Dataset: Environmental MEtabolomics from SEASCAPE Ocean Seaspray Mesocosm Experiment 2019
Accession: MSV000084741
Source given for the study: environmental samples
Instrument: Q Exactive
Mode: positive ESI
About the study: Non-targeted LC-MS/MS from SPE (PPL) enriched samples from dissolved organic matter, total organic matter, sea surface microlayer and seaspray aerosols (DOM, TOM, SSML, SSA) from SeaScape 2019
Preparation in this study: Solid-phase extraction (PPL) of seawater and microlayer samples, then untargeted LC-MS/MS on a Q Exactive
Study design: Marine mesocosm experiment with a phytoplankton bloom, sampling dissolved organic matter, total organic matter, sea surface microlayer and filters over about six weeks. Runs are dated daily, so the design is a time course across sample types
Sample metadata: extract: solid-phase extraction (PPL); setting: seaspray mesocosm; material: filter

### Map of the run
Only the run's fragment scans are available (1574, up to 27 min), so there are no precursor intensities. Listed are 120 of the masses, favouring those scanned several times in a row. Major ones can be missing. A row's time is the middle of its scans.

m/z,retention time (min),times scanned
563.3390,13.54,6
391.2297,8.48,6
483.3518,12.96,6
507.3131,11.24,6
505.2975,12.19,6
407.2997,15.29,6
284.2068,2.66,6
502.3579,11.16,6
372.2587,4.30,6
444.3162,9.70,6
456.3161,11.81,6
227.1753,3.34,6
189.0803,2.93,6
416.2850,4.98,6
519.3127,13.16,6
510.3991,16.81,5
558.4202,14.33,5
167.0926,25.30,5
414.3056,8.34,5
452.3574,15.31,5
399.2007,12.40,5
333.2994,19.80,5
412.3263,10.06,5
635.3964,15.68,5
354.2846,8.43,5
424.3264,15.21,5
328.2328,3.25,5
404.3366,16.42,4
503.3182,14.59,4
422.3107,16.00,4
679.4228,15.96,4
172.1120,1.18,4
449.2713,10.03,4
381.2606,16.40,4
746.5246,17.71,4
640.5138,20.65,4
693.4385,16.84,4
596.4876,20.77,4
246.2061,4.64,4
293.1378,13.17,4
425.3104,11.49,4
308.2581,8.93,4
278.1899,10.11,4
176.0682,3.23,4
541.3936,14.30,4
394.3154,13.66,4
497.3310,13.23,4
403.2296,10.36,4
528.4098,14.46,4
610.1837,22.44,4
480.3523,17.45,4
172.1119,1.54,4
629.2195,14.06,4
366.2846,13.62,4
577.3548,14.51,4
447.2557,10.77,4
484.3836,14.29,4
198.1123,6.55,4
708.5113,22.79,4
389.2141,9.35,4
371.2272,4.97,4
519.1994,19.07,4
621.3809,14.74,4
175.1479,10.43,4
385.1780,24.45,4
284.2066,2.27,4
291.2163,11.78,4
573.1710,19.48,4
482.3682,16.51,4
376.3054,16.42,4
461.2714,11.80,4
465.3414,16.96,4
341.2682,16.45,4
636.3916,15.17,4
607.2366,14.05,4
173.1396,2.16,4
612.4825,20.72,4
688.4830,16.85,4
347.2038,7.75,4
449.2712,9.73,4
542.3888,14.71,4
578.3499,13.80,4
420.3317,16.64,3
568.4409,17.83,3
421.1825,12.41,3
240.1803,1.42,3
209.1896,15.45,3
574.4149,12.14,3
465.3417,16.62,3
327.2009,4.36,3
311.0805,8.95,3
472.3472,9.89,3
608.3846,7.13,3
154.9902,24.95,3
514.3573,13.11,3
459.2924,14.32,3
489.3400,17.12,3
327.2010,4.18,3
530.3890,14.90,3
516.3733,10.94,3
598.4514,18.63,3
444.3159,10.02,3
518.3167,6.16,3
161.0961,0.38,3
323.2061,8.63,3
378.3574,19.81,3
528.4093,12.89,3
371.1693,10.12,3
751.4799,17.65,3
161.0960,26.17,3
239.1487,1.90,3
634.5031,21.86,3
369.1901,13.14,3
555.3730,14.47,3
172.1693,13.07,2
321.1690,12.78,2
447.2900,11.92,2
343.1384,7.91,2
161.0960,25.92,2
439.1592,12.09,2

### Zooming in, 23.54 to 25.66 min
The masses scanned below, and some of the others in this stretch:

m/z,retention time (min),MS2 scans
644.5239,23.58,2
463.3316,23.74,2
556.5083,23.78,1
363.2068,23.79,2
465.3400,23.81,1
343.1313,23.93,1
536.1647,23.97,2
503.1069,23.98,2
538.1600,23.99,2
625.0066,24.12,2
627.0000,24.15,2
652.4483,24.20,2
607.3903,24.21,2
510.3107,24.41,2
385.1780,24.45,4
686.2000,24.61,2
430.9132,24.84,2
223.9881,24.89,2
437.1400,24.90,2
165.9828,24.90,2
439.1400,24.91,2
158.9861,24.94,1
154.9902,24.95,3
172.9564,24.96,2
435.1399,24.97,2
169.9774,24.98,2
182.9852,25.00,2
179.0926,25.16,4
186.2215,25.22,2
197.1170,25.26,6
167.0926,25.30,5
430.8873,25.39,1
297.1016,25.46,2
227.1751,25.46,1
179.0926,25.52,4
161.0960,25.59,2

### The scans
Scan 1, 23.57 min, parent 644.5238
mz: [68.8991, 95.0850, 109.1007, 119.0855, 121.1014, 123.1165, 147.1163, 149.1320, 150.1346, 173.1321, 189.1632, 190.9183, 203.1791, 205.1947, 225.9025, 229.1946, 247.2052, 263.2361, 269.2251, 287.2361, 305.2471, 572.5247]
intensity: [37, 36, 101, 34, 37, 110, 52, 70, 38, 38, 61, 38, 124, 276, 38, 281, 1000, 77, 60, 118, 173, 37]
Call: Ion C40H70NO5+, likely [M+NH4]+ of C40H66O5; structure open. (p = 0.73).
Peak formulas, by exact mass:
109.1007 C8H13+
123.1165 C9H15+
147.1163 C11H15+
149.1320 C11H17+
189.1632 C14H21+
203.1791 C15H23+
205.1947 C15H25+
229.1946 C17H25+
247.2052 C17H27O+
263.2361 C18H31O+
269.2251 C20H29+
287.2361 C20H31O+
305.2471 C20H33O2+

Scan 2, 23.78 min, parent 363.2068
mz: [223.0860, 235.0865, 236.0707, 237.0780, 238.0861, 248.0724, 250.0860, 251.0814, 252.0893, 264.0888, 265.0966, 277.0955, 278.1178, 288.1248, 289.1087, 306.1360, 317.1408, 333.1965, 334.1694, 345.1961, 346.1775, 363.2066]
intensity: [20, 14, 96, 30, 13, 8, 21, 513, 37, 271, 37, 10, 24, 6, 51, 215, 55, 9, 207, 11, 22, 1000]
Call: Ion formula C23H27N2O2+; adduct and structure open. (p = 1.00). Likely class: Anthracenes.
Peak formulas, by exact mass:
236.0707 C15H10NO2+
250.0860 C16H12NO2+
251.0814 C15H11N2O2+
264.0888 C16H12N2O2+•
265.0966 C16H13N2O2+
278.1178 C18H16NO2+
306.1360 C19H18N2O2+•
317.1408 C21H19NO2+•
363.2066 precursor

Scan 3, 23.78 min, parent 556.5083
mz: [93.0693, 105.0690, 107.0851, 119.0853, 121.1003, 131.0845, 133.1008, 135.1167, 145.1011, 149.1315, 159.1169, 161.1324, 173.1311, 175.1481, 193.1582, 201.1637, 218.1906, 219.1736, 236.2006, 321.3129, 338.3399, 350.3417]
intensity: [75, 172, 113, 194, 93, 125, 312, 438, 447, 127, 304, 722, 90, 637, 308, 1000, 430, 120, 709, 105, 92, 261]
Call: Tentative composition C37H66NO2+. (p = 0.59).
Peak formulas, by exact mass:
93.0693 C7H9+
105.0690 C8H9+
107.0851 C8H11+
119.0853 C9H11+
121.1003 C9H13+
131.0845 C10H11+
133.1008 C10H13+
135.1167 C10H15+
145.1011 C11H13+
149.1315 C11H17+
159.1169 C12H15+
161.1324 C12H17+
175.1481 C13H19+
193.1582 C13H21O+
201.1637 C15H21+
218.1906 C15H24N+
219.1736 C15H23O+
236.2006 C15H26NO+
350.3417 C23H44NO+

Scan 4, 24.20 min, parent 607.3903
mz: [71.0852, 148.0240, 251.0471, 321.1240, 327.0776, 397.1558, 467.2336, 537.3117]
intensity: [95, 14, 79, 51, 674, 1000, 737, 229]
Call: Ion C38H56O4P+, likely [M+H]+ of C38H55O4P; structure open. (p = 0.96). Likely class: Organic phosphoric acids and derivatives.
Peak formulas, by exact mass:
71.0852 C5H11+
251.0471 C12H12O4P+
321.1240 C17H22O4P+
327.0776 C18H16O4P+
397.1558 C23H26O4P+
467.2336 C28H36O4P+
537.3117 C33H46O4P+
Structure candidates for C38H55O4P [M+H]+, most likely first:
CCC(C)(C)c1ccc(OP(=O)(Oc2ccccc2)Oc2ccc(C(C)(C)CC)cc2C(C)(C)CC)c(C(C)(C)CC)c1 (in silico), p=11%
CCC(C)(C)c1ccc(OP(=O)(Oc2ccc(C(C)(C)CC)cc2)Oc2ccc(C(C)(C)CC)cc2C(C)(C)CC)cc1 (in silico), p=5%
something else, p=84%

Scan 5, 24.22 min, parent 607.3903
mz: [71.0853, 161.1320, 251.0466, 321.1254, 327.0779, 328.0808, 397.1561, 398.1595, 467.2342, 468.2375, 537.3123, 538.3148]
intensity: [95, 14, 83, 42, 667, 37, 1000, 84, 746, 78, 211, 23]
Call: Ion C38H56O4P+, likely [M+H]+ of C38H55O4P; structure open. (p = 0.96). Likely class: Organic phosphoric acids and derivatives.
Peak formulas, by exact mass:
71.0853 C5H11+
251.0466 C12H12O4P+
321.1254 C17H22O4P+
327.0779 C18H16O4P+
397.1561 C23H26O4P+
467.2342 C28H36O4P+
537.3123 C33H46O4P+
Structure candidates for C38H55O4P [M+H]+, most likely first:
CCC(C)(C)c1ccc(OP(=O)(Oc2ccccc2)Oc2ccc(C(C)(C)CC)cc2C(C)(C)CC)c(C(C)(C)CC)c1 (in silico), p=11%
CCC(C)(C)c1ccc(OP(=O)(Oc2ccc(C(C)(C)CC)cc2)Oc2ccc(C(C)(C)CC)cc2C(C)(C)CC)cc1 (in silico), p=5%
something else, p=84%

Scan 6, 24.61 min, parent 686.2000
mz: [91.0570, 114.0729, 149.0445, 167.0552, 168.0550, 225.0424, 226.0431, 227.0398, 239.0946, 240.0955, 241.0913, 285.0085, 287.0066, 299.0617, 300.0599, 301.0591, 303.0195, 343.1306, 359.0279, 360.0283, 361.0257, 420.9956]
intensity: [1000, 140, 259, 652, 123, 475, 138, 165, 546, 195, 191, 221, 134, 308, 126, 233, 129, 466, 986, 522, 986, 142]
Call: By mass alone: 168.0550 C10H6N3+, 149.0445 C5H9O5+. No confident formula. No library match.

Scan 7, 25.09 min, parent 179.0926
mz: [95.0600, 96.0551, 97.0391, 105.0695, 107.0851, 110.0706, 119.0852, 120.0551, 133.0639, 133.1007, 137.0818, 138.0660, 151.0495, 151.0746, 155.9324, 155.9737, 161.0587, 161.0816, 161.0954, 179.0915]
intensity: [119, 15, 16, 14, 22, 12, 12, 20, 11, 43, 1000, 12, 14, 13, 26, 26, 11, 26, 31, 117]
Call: Tentative composition C8H11N4O+. (p = 0.82).
Peak formulas, by exact mass:
95.0600 C5H7N2+
137.0818 C6H9N4+
179.0915 precursor

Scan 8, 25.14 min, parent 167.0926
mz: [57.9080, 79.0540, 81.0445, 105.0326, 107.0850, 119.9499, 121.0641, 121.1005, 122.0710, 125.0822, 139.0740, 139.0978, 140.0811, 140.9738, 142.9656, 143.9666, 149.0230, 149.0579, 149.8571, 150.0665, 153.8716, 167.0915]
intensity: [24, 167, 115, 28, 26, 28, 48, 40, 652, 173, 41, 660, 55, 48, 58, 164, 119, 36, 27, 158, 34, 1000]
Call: Ion formula C7H11N4O+; adduct and structure open. (p = 0.99). Likely class: Diazines.
Peak formulas, by exact mass:
81.0445 C4H5N2+
122.0710 C6H8N3+
125.0822 C5H9N4+
139.0978 C6H11N4+
140.0811 C6H10N3O+
150.0665 C7H8N3O+
167.0915 precursor

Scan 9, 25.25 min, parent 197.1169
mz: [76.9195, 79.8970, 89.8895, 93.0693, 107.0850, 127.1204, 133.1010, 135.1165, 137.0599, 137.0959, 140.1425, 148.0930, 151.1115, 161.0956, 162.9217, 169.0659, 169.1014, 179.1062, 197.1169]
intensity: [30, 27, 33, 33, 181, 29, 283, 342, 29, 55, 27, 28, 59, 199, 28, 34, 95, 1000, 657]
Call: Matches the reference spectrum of Loliolide. Formula C11H16O3, ion [M+H]+, structure CC1(C)CC(O)CC2(C)OC(=O)C=C12. (Organoheterocyclic compounds > Benzofurans).
Peak formulas, by exact mass:
93.0693 C7H9+
107.0850 C8H11+
133.1010 C10H13+
135.1165 C10H15+
137.0599 C8H9O2+
137.0959 C9H13O+
151.1115 C10H15O+
161.0956 C11H13O+
179.1062 C11H15O2+
197.1169 precursor

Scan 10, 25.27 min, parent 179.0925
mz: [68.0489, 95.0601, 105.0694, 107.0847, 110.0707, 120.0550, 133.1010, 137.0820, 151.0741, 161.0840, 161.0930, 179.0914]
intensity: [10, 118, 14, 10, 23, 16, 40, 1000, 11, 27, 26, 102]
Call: Ion formula C8H11N4O+; adduct and structure open. (p = 1.00).
Peak formulas, by exact mass:
95.0601 C5H7N2+
137.0820 C6H9N4+
179.0914 precursor

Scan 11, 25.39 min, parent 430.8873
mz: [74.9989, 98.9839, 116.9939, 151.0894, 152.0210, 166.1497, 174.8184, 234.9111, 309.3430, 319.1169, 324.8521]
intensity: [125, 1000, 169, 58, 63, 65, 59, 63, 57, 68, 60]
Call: Likely inorganic or metal-containing ion. (p = 0.80)

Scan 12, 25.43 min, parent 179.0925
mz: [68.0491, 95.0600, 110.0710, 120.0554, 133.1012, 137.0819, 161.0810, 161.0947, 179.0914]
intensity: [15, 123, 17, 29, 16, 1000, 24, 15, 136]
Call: Ion formula C8H11N4O+; adduct and structure open. (p = 1.00).
Peak formulas, by exact mass:
95.0600 C5H7N2+
137.0819 C6H9N4+
179.0914 precursor

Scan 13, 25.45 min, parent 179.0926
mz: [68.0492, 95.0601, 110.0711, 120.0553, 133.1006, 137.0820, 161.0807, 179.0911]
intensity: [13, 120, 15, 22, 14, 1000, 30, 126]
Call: Ion formula C8H11N4O+; adduct and structure open. (p = 1.00).
Peak formulas, by exact mass:
95.0601 C5H7N2+
137.0820 C6H9N4+
179.0911 precursor

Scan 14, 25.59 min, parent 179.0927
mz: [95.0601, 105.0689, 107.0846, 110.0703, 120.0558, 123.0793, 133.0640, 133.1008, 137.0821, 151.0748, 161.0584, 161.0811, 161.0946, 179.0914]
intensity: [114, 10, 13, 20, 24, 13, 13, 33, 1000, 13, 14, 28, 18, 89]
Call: Ion formula C8H11N4O+; adduct and structure open. (p = 1.00).
Peak formulas, by exact mass:
95.0601 C5H7N2+
137.0821 C6H9N4+
179.0914 precursor

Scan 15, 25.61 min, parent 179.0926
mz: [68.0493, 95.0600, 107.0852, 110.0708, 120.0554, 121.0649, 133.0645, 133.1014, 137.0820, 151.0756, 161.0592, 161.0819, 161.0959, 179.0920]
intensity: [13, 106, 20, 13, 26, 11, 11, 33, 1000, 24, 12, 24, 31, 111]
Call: Ion formula C8H11N4O+; adduct and structure open. (p = 1.00).
Peak formulas, by exact mass:
95.0600 C5H7N2+
137.0820 C6H9N4+
179.0920 precursor

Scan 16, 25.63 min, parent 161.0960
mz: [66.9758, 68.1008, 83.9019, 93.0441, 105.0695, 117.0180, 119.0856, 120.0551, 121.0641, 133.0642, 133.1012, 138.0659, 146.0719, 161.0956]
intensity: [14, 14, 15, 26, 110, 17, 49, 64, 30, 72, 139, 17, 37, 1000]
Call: Ion formula C11H13O+; adduct and structure open. Possibly formed in the source. (p = 1.00).
Peak formulas, by exact mass:
105.0695 C8H9+
119.0856 C9H11+
121.0641 C8H9O+
133.0642 C9H9O+
133.1012 C10H13+
146.0719 C10H10O+•
161.0956 precursor

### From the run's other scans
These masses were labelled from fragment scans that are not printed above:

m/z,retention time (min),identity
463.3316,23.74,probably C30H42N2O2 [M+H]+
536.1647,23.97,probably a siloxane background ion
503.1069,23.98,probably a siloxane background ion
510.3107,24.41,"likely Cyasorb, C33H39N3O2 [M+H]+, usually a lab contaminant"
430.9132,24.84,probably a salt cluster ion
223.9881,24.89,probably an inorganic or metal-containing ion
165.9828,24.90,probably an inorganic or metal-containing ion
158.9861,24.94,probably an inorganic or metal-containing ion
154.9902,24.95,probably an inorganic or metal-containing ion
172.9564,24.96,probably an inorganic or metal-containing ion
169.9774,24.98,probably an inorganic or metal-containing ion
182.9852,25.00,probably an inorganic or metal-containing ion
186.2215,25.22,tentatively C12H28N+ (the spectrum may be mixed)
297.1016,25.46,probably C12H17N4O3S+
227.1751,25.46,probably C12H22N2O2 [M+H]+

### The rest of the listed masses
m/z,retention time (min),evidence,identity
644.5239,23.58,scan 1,probably C40H66O5 [M+NH4]+
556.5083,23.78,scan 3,tentatively C37H66NO2+
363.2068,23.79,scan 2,C23H27N2O2+
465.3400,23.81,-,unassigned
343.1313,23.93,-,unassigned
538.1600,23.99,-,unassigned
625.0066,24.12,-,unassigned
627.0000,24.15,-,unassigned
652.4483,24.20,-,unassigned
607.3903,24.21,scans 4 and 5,probably C38H55O4P [M+H]+
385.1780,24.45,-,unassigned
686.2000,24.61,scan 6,unassigned
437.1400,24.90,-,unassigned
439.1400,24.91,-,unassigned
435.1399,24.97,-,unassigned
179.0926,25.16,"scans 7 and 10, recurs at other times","tentatively C8H11N4O+ (perhaps background, or a peak's tail)"
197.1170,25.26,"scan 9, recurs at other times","putatively Loliolide, C11H16O3 [M+H]+ (perhaps background, or a peak's tail)"
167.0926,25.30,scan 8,C7H11N4O+
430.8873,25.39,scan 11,probably an inorganic or metal-containing ion
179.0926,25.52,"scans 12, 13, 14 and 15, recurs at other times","C8H11N4O+ (perhaps background, or a peak's tail)"
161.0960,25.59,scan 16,C11H13O+